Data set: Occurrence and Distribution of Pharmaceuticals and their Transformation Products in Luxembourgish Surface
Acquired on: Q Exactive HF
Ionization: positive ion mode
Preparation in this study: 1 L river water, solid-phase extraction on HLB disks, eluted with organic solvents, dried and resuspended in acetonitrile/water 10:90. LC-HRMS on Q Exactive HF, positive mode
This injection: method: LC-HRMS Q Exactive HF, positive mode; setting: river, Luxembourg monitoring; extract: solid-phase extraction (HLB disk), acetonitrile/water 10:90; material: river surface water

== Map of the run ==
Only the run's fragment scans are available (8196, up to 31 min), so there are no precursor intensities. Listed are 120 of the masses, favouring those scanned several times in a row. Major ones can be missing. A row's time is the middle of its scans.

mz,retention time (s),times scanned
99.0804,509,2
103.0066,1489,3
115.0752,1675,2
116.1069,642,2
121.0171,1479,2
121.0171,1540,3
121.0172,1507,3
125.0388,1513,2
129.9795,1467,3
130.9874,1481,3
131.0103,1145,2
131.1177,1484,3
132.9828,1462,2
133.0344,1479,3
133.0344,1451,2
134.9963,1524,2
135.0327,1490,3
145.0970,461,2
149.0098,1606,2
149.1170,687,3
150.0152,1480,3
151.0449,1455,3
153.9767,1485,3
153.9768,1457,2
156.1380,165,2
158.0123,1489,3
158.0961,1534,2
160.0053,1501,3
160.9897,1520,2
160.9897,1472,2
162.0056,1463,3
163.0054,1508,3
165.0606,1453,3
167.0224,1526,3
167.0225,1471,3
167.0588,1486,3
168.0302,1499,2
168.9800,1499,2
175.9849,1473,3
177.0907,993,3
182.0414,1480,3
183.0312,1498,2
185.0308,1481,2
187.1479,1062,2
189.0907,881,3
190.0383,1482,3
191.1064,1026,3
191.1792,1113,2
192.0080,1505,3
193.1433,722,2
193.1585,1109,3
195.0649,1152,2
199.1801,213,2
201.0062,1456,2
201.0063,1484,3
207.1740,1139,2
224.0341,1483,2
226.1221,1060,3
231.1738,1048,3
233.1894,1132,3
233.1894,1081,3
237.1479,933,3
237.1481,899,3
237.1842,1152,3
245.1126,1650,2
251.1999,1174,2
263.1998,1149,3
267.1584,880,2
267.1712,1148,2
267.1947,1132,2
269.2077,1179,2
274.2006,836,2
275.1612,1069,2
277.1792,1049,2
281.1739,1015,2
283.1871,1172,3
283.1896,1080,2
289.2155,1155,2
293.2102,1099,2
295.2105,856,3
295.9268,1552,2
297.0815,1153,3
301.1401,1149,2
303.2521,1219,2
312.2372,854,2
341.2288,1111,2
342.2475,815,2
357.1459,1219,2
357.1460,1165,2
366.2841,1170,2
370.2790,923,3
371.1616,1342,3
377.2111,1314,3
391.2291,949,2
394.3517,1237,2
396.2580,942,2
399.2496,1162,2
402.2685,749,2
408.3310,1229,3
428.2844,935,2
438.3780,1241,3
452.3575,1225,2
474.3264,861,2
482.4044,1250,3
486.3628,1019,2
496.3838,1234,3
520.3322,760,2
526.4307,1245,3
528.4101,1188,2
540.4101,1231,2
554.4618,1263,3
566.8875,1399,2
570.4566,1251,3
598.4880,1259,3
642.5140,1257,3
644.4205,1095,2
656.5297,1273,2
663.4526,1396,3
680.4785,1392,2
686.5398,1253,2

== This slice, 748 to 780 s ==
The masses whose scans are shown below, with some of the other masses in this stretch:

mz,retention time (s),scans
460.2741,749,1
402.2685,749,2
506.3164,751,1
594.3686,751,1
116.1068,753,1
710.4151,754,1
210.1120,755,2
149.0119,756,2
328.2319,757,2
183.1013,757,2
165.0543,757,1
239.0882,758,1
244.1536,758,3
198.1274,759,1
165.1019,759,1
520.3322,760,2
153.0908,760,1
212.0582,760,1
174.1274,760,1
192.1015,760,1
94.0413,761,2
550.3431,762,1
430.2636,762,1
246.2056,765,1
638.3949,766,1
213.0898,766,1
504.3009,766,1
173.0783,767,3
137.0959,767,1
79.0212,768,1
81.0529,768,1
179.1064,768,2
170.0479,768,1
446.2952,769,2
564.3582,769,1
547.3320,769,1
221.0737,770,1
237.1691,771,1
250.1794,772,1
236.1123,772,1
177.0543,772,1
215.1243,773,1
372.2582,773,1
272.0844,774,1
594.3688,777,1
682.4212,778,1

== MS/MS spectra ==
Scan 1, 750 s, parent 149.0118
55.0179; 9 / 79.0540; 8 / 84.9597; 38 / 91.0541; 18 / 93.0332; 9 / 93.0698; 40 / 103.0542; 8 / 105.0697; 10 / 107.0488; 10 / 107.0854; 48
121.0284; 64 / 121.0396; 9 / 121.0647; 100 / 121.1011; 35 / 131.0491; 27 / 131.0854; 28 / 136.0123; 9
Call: Small ions: 55.0179 C3H3O+. No formula scored well. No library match.

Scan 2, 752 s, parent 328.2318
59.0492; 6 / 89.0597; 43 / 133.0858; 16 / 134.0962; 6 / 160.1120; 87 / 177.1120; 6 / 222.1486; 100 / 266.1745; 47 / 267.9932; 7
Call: Ion formula probably C14H34NO7+.

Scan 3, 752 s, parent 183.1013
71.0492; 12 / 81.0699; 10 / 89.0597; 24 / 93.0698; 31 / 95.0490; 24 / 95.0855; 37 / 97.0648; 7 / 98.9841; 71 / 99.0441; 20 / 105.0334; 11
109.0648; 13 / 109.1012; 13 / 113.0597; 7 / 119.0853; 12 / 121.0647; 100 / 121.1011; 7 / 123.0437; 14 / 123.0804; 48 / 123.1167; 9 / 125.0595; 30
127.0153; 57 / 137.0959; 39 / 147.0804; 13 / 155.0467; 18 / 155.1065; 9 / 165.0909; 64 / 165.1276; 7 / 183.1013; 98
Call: Precursor loses H2O to 165.0909, CH2O2 to 137.0959, C2H4O2 to 123.0804, C2H2O3 to 109.1012. Small ions: 123.1167 C9H15+, 121.1011 C9H13+, 119.0853 C9H11+, 109.1012 C8H13+, 95.0855 C7H11+, 93.0698 C7H9+, 89.0597 C4H9O2+, 81.0699 C6H9+. No formula scored well. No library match.

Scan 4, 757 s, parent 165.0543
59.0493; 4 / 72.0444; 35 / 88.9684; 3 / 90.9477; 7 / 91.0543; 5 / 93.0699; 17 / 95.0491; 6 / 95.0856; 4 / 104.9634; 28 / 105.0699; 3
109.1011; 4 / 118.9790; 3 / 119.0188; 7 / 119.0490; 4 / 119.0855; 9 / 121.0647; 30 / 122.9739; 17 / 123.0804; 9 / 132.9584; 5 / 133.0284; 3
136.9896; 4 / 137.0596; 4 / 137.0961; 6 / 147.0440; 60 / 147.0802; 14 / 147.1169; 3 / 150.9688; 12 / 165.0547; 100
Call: The ion is C9H9O3+.

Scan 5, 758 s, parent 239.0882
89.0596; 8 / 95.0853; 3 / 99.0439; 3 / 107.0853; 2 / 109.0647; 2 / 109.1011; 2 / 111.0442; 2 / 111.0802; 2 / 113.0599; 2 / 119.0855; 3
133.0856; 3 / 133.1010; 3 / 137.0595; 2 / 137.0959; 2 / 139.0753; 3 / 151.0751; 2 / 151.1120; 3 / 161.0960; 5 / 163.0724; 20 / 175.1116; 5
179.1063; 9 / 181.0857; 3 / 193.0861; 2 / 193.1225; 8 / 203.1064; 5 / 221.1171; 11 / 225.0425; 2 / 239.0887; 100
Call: Ion formula probably C10H16NaO5+. This ion alone may not settle the call.
Peaks:
  239.0887: C10H16NaO5+ precursor
  181.0857: C10H13O3+
  163.0724: C8H12NaO2+ (loss of C2H4O3)
  151.0751: C9H11O2+
  139.0753: C8H11O2+ (loss of C2H5NaO3)
  137.0959: C9H13O+ (loss of CH3NaO4)
  137.0595: C8H9O2+
  133.0856: C6H13O3+ (loss of C4H3NaO2)
  119.0855: C9H11+
  113.0599: C6H9O2+ (loss of C4H7NaO3)
  111.0802: C7H11O+ (loss of C3H5NaO4)
  111.0442: C6H7O2+ (loss of C4H9NaO3)
  109.1011: C8H13+ (loss of C2H3NaO5)
  109.0647: C7H9O+ (loss of C3H7NaO4)
  107.0853: C8H11+ (loss of C2H5NaO5)
  99.0439: C5H7O2+ (loss of C5H9NaO3)
  95.0853: C7H11+ (loss of C3H5NaO5)
  89.0596: C4H9O2+ (loss of C6H7NaO3)

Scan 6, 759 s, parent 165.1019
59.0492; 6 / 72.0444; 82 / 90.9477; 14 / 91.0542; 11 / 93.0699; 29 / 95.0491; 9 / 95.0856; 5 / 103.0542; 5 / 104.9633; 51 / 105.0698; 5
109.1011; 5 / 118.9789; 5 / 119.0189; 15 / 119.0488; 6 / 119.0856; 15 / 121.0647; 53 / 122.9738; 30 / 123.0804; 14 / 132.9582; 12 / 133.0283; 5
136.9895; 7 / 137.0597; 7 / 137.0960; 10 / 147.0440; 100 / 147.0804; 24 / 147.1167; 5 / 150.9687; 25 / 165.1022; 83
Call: The ion is C9H13N2O+.

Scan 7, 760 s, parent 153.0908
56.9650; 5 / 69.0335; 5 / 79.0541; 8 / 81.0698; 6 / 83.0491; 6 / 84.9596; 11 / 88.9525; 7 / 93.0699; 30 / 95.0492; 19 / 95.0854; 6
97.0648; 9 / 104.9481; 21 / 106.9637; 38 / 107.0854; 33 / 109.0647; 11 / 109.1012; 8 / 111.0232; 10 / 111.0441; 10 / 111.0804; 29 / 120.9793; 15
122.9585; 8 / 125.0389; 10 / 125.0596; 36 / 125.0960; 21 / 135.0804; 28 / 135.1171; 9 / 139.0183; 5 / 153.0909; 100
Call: The ion is C9H13O2+.
Peaks:
  153.0909: C9H13O2+ precursor
  135.0804: C9H11O+ (loss of H2O)
  125.0960: C8H13O+ (loss of CO)
  125.0596: C7H9O2+ (loss of C2H4)
  111.0804: C7H11O+ (loss of C2H2O)
  111.0441: C6H7O2+ (loss of C3H6)
  109.1012: C8H13+ (loss of CO2)
  109.0647: C7H9O+ (loss of C2H4O)
  107.0854: C8H11+ (loss of CH2O2)
  97.0648: C6H9O+ (loss of C3H4O)
  95.0854: C7H11+ (loss of C2H2O2)
  95.0492: C6H7O+ (loss of C3H6O)
  93.0699: C7H9+ (loss of C2H4O2)
  83.0491: C5H7O+ (loss of C4H6O)
  81.0698: C6H9+ (loss of C3H4O2)
  79.0541: C6H7+ (loss of C3H6O2)
  69.0335: C4H5O+ (loss of C5H8O)

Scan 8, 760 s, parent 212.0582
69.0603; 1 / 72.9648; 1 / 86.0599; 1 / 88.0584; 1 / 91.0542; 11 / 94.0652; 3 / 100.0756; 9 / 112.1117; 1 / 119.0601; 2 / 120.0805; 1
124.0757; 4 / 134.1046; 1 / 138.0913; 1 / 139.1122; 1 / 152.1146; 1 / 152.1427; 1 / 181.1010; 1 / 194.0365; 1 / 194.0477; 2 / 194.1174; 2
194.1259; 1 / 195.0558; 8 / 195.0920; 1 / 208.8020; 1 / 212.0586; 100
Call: Ion formula probably C9H11ClN3O+.
Peaks:
  212.0586: C9H11ClN3O+ precursor
  195.0558: C9H10ClN3+•
  194.0477: C9H9ClN3+ (loss of H2O)
  124.0757: C7H10NO+ (loss of C2HClN2)
  120.0805: C8H10N+ (loss of CHClN2O)
  119.0601: C7H7N2+ (loss of C2H4ClNO)
  100.0756: C5H10NO+ (loss of C4HClN2)
  94.0652: C6H8N+ (loss of C3H3ClN2O)
  91.0542: C7H7+ (loss of C2H4ClN3O)
  86.0599: C4H8NO+ (loss of C5H3ClN2)

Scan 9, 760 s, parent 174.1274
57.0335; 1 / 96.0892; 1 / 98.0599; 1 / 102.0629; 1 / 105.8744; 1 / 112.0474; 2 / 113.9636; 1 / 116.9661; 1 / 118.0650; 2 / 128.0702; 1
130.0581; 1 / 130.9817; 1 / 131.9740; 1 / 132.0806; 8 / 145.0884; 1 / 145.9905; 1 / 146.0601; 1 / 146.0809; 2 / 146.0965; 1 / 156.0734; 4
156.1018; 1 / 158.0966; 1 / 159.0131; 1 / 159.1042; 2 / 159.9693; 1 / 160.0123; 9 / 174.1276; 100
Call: Ion C12H16N+, likely [M+H]+ of C12H15N; structure open.

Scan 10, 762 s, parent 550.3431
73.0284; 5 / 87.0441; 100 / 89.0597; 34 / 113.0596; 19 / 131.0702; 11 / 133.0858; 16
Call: Ion C23H52NO13+, likely [M+NH4]+ of C23H48O13; structure open.
Structure candidates for C23H48O13 [M+NH4]+, most likely first:
  COC(O)COCCOCCOCCOCCOCCOCCOCCOCCOCCOCCO (18%)
  OCCOCCOCCOCC(COCCOCCO)(COCCOCCO)COCCOCCO (4%)
  not listed (78%)
Peaks:
  133.0858: C6H13O3+
  131.0702: C6H11O3+
  113.0596: C6H9O2+
  89.0597: C4H9O2+
  87.0441: C4H7O2+
  73.0284: C3H5O2+

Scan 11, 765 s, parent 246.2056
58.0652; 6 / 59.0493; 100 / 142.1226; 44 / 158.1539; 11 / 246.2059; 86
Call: The ion is C13H28NO3+.
Peaks:
  246.2059: C13H28NO3+ precursor
  158.1539: C9H20NO+ (loss of C4H8O2)
  142.1226: C8H16NO+ (loss of C5H12O2)
  59.0493: C3H7O+ (loss of C10H21NO2)
  58.0652: C3H8N+ (loss of C10H20O3)

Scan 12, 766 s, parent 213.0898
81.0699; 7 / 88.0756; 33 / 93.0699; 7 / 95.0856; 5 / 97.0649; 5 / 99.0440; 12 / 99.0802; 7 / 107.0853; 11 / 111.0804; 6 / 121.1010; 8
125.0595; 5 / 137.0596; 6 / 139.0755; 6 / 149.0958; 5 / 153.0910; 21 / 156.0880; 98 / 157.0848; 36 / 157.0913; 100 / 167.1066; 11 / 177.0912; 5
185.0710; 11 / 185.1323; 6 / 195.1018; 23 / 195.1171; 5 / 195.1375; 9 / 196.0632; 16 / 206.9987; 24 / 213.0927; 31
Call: Ion formula probably C14H13O2+. The call may need more than this one scan. Much of the strong signal is not assigned to this ion.

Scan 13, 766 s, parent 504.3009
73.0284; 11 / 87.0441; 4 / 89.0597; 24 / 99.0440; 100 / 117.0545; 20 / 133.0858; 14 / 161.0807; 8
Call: Ion C21H46NO12+, likely [M+NH4]+ of C21H42O12; structure open. Class: Carboxylic acids and derivatives.
Structure candidates for C21H42O12 [M+NH4]+, most likely first:
  O=C(O)CCOCCOCCOCCOCCOCCOCCOCCOCCOCCO (26%)
  O=C(CCOCCOCCOCCOCCOCCOCCOCCOCCO)OCCO (in silico) (7%)
  not listed (67%)
Peaks:
  161.0807: C7H13O4+
  133.0858: C6H13O3+
  117.0545: C5H9O3+
  99.0440: C5H7O2+
  89.0597: C4H9O2+
  87.0441: C4H7O2+
  73.0284: C3H5O2+

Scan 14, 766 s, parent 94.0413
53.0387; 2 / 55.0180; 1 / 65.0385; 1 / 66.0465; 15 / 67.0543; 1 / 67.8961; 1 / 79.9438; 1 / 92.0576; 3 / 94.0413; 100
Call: Precursor loses CO to 66.0465. Small ions: 65.0385 C5H5+, 55.0180 C3H3O+, 53.0387 C4H5+. No formula scored well. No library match.

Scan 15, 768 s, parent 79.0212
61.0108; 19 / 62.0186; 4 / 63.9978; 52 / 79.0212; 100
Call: Dimethyl sulfoxide, C[S+](C)[O-]; C2H6OS, [M+H]+. No standard was run.
Structure candidates for C2H6OS [M+H]+, most likely first:
  Dimethyl sulfoxide, C[S+](C)[O-] (90%)
  not listed (10%)
Peaks:
  79.0212: C2H7OS+ precursor
  61.0108: C2H5S+ (loss of H2O)

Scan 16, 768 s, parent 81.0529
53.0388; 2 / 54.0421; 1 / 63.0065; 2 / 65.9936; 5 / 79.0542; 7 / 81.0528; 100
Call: Ion formula probably C5H6N+. What was isolated is the M+1 isotope of that ion.

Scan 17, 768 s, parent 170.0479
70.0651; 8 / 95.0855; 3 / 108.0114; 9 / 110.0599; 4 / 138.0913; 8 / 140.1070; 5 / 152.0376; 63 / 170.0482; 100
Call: Likely 2-(2-hydroxyethylamino)ethanesulfonic acid, O=S(=O)(O)CCNCCO (C4H11NO4S, [M+H]+). Class: Organic sulfonic acids and derivatives.
Structure candidates for C4H11NO4S [M+H]+, most likely first:
  2-(2-hydroxyethylamino)ethanesulfonic acid, O=S(=O)(O)CCNCCO (74%)
  not listed (26%)
Peaks:
  170.0482: C4H12NO4S+ precursor
  152.0376: C4H10NO3S+ (loss of H2O)
  108.0114: C2H6NO2S+ (loss of C2H6O2)
  70.0651: C4H8N+

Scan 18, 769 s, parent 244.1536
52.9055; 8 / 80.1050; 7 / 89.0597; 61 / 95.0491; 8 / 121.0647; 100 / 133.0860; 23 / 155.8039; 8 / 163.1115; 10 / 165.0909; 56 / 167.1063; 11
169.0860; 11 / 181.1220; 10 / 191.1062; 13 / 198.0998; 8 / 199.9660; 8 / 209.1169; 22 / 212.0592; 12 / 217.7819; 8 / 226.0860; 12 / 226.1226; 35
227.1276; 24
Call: Likely 2-[2-(2-phenoxyethoxy)ethoxy]ethanol, OCCOCCOCCOc1ccccc1 (C12H18O4, [M+NH4]+). Class: Phenol ethers.
Structure candidates for C12H18O4 [M+NH4]+, most likely first:
  2-[2-(2-phenoxyethoxy)ethoxy]ethanol, OCCOCCOCCOc1ccccc1 (72%)
  not listed (28%)
Peaks:
  227.1276: C12H19O4+ (loss of NH3)
  209.1169: C12H17O3+ (loss of H2O + NH3)
  191.1062: C12H15O2+ (loss of 2 H2O + NH3)
  181.1220: C11H17O2+ (loss of CH5NO2)
  169.0860: C9H13O3+ (loss of C3H9NO)
  167.1063: C10H15O2+ (piece *CCOCCOc1ccccc1)
  165.0909: C10H13O2+ (piece *CCOCCOc1ccccc1)
  163.1115: C11H15O+
  133.0860: C6H13O3+ (piece *CCOCCOCCO)
  121.0647: C8H9O+ (piece *CCOc1ccccc1)
  95.0491: C6H7O+ (piece *Oc1ccccc1)
  89.0597: C4H9O2+ (piece *CCOCCO)

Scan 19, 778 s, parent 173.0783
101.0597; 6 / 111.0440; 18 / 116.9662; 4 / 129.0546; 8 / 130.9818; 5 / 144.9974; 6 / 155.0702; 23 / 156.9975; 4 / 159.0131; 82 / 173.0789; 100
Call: Ion formula probably C6H14NaO4+. The call may need more than this one scan.

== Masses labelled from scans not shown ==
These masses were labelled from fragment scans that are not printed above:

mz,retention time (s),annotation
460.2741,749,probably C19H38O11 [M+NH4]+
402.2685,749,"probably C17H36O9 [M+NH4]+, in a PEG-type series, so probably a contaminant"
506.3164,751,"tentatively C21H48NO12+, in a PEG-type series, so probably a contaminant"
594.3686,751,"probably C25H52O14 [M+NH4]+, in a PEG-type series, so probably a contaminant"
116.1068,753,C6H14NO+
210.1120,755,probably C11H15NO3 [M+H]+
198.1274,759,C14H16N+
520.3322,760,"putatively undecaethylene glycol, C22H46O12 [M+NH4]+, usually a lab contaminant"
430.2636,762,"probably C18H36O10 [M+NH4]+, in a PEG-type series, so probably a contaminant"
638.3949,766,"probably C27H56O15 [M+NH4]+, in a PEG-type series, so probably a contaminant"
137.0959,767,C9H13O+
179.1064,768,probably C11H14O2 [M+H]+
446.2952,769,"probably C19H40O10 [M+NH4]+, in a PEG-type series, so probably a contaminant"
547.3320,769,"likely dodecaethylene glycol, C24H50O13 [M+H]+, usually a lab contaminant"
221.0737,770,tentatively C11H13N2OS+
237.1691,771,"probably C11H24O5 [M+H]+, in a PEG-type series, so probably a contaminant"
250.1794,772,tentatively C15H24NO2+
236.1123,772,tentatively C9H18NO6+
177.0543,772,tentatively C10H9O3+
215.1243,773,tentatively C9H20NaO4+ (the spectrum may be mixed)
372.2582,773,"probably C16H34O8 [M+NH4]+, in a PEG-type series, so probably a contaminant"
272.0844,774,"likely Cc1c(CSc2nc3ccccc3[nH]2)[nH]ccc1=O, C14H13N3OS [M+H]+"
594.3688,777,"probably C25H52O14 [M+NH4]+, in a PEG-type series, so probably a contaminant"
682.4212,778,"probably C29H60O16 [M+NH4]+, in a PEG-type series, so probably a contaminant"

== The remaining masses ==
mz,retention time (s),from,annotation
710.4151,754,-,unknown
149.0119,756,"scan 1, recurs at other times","unknown (perhaps background, or a peak's tail)"
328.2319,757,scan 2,"tentatively C14H34NO7+, in a PEG-type series, so probably a contaminant"
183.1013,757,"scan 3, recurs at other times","unknown (perhaps background, or a peak's tail)"
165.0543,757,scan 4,probably C9H9O3+
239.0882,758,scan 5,tentatively C10H16NaO5+
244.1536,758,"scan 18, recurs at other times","likely 2-[2-(2-phenoxyethoxy)ethoxy]ethanol, C12H18O4 [M+NH4]+, usually a lab contaminant (perhaps background, or a peak's tail)"
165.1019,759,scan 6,probably C9H13N2O+
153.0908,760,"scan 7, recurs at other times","C9H13O2+ (perhaps background, or a peak's tail)"
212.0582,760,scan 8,tentatively C9H11ClN3O+
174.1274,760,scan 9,probably C12H15N [M+H]+
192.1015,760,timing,probably [M+H-H2O]+ of the molecule that gives 210.1120 (C11H15NO3)
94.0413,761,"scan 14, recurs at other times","unknown (perhaps background, or a peak's tail)"
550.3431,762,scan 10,"probably C23H48O13 [M+NH4]+, in a PEG-type series, so probably a contaminant"
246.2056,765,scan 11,C13H28NO3+
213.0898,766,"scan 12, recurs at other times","tentatively C14H13O2+ (the spectrum may be mixed) (perhaps background, or a peak's tail)"
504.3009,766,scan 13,probably C21H42O12 [M+NH4]+
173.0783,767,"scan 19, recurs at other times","tentatively C6H14NaO4+ (perhaps background, or a peak's tail)"
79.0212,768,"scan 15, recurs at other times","Dimethyl sulfoxide, C2H6OS [M+H]+, usually a lab contaminant (perhaps background, or a peak's tail)"
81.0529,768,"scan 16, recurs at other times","perhaps an isotope peak of C5H6N+ (perhaps background, or a peak's tail)"
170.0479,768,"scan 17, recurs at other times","likely 2-(2-hydroxyethylamino)ethanesulfonic acid, C4H11NO4S [M+H]+ (perhaps background, or a peak's tail)"
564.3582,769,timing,"probably [M+NH4]+ of the molecule that gives 547.3320 (likely dodecaethylene glycol), usually a lab contaminant"

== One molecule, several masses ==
- At 755 s, 2 masses probably come from one molecule, C11H15NO3: 210.1120 [M+H]+ and 192.1015 [M+H-H2O]+.
- At 769 s, 2 masses probably come from one molecule, likely dodecaethylene glycol (C24H50O13), usually a lab contaminant: 547.3320 [M+H]+ and 564.3582 [M+NH4]+.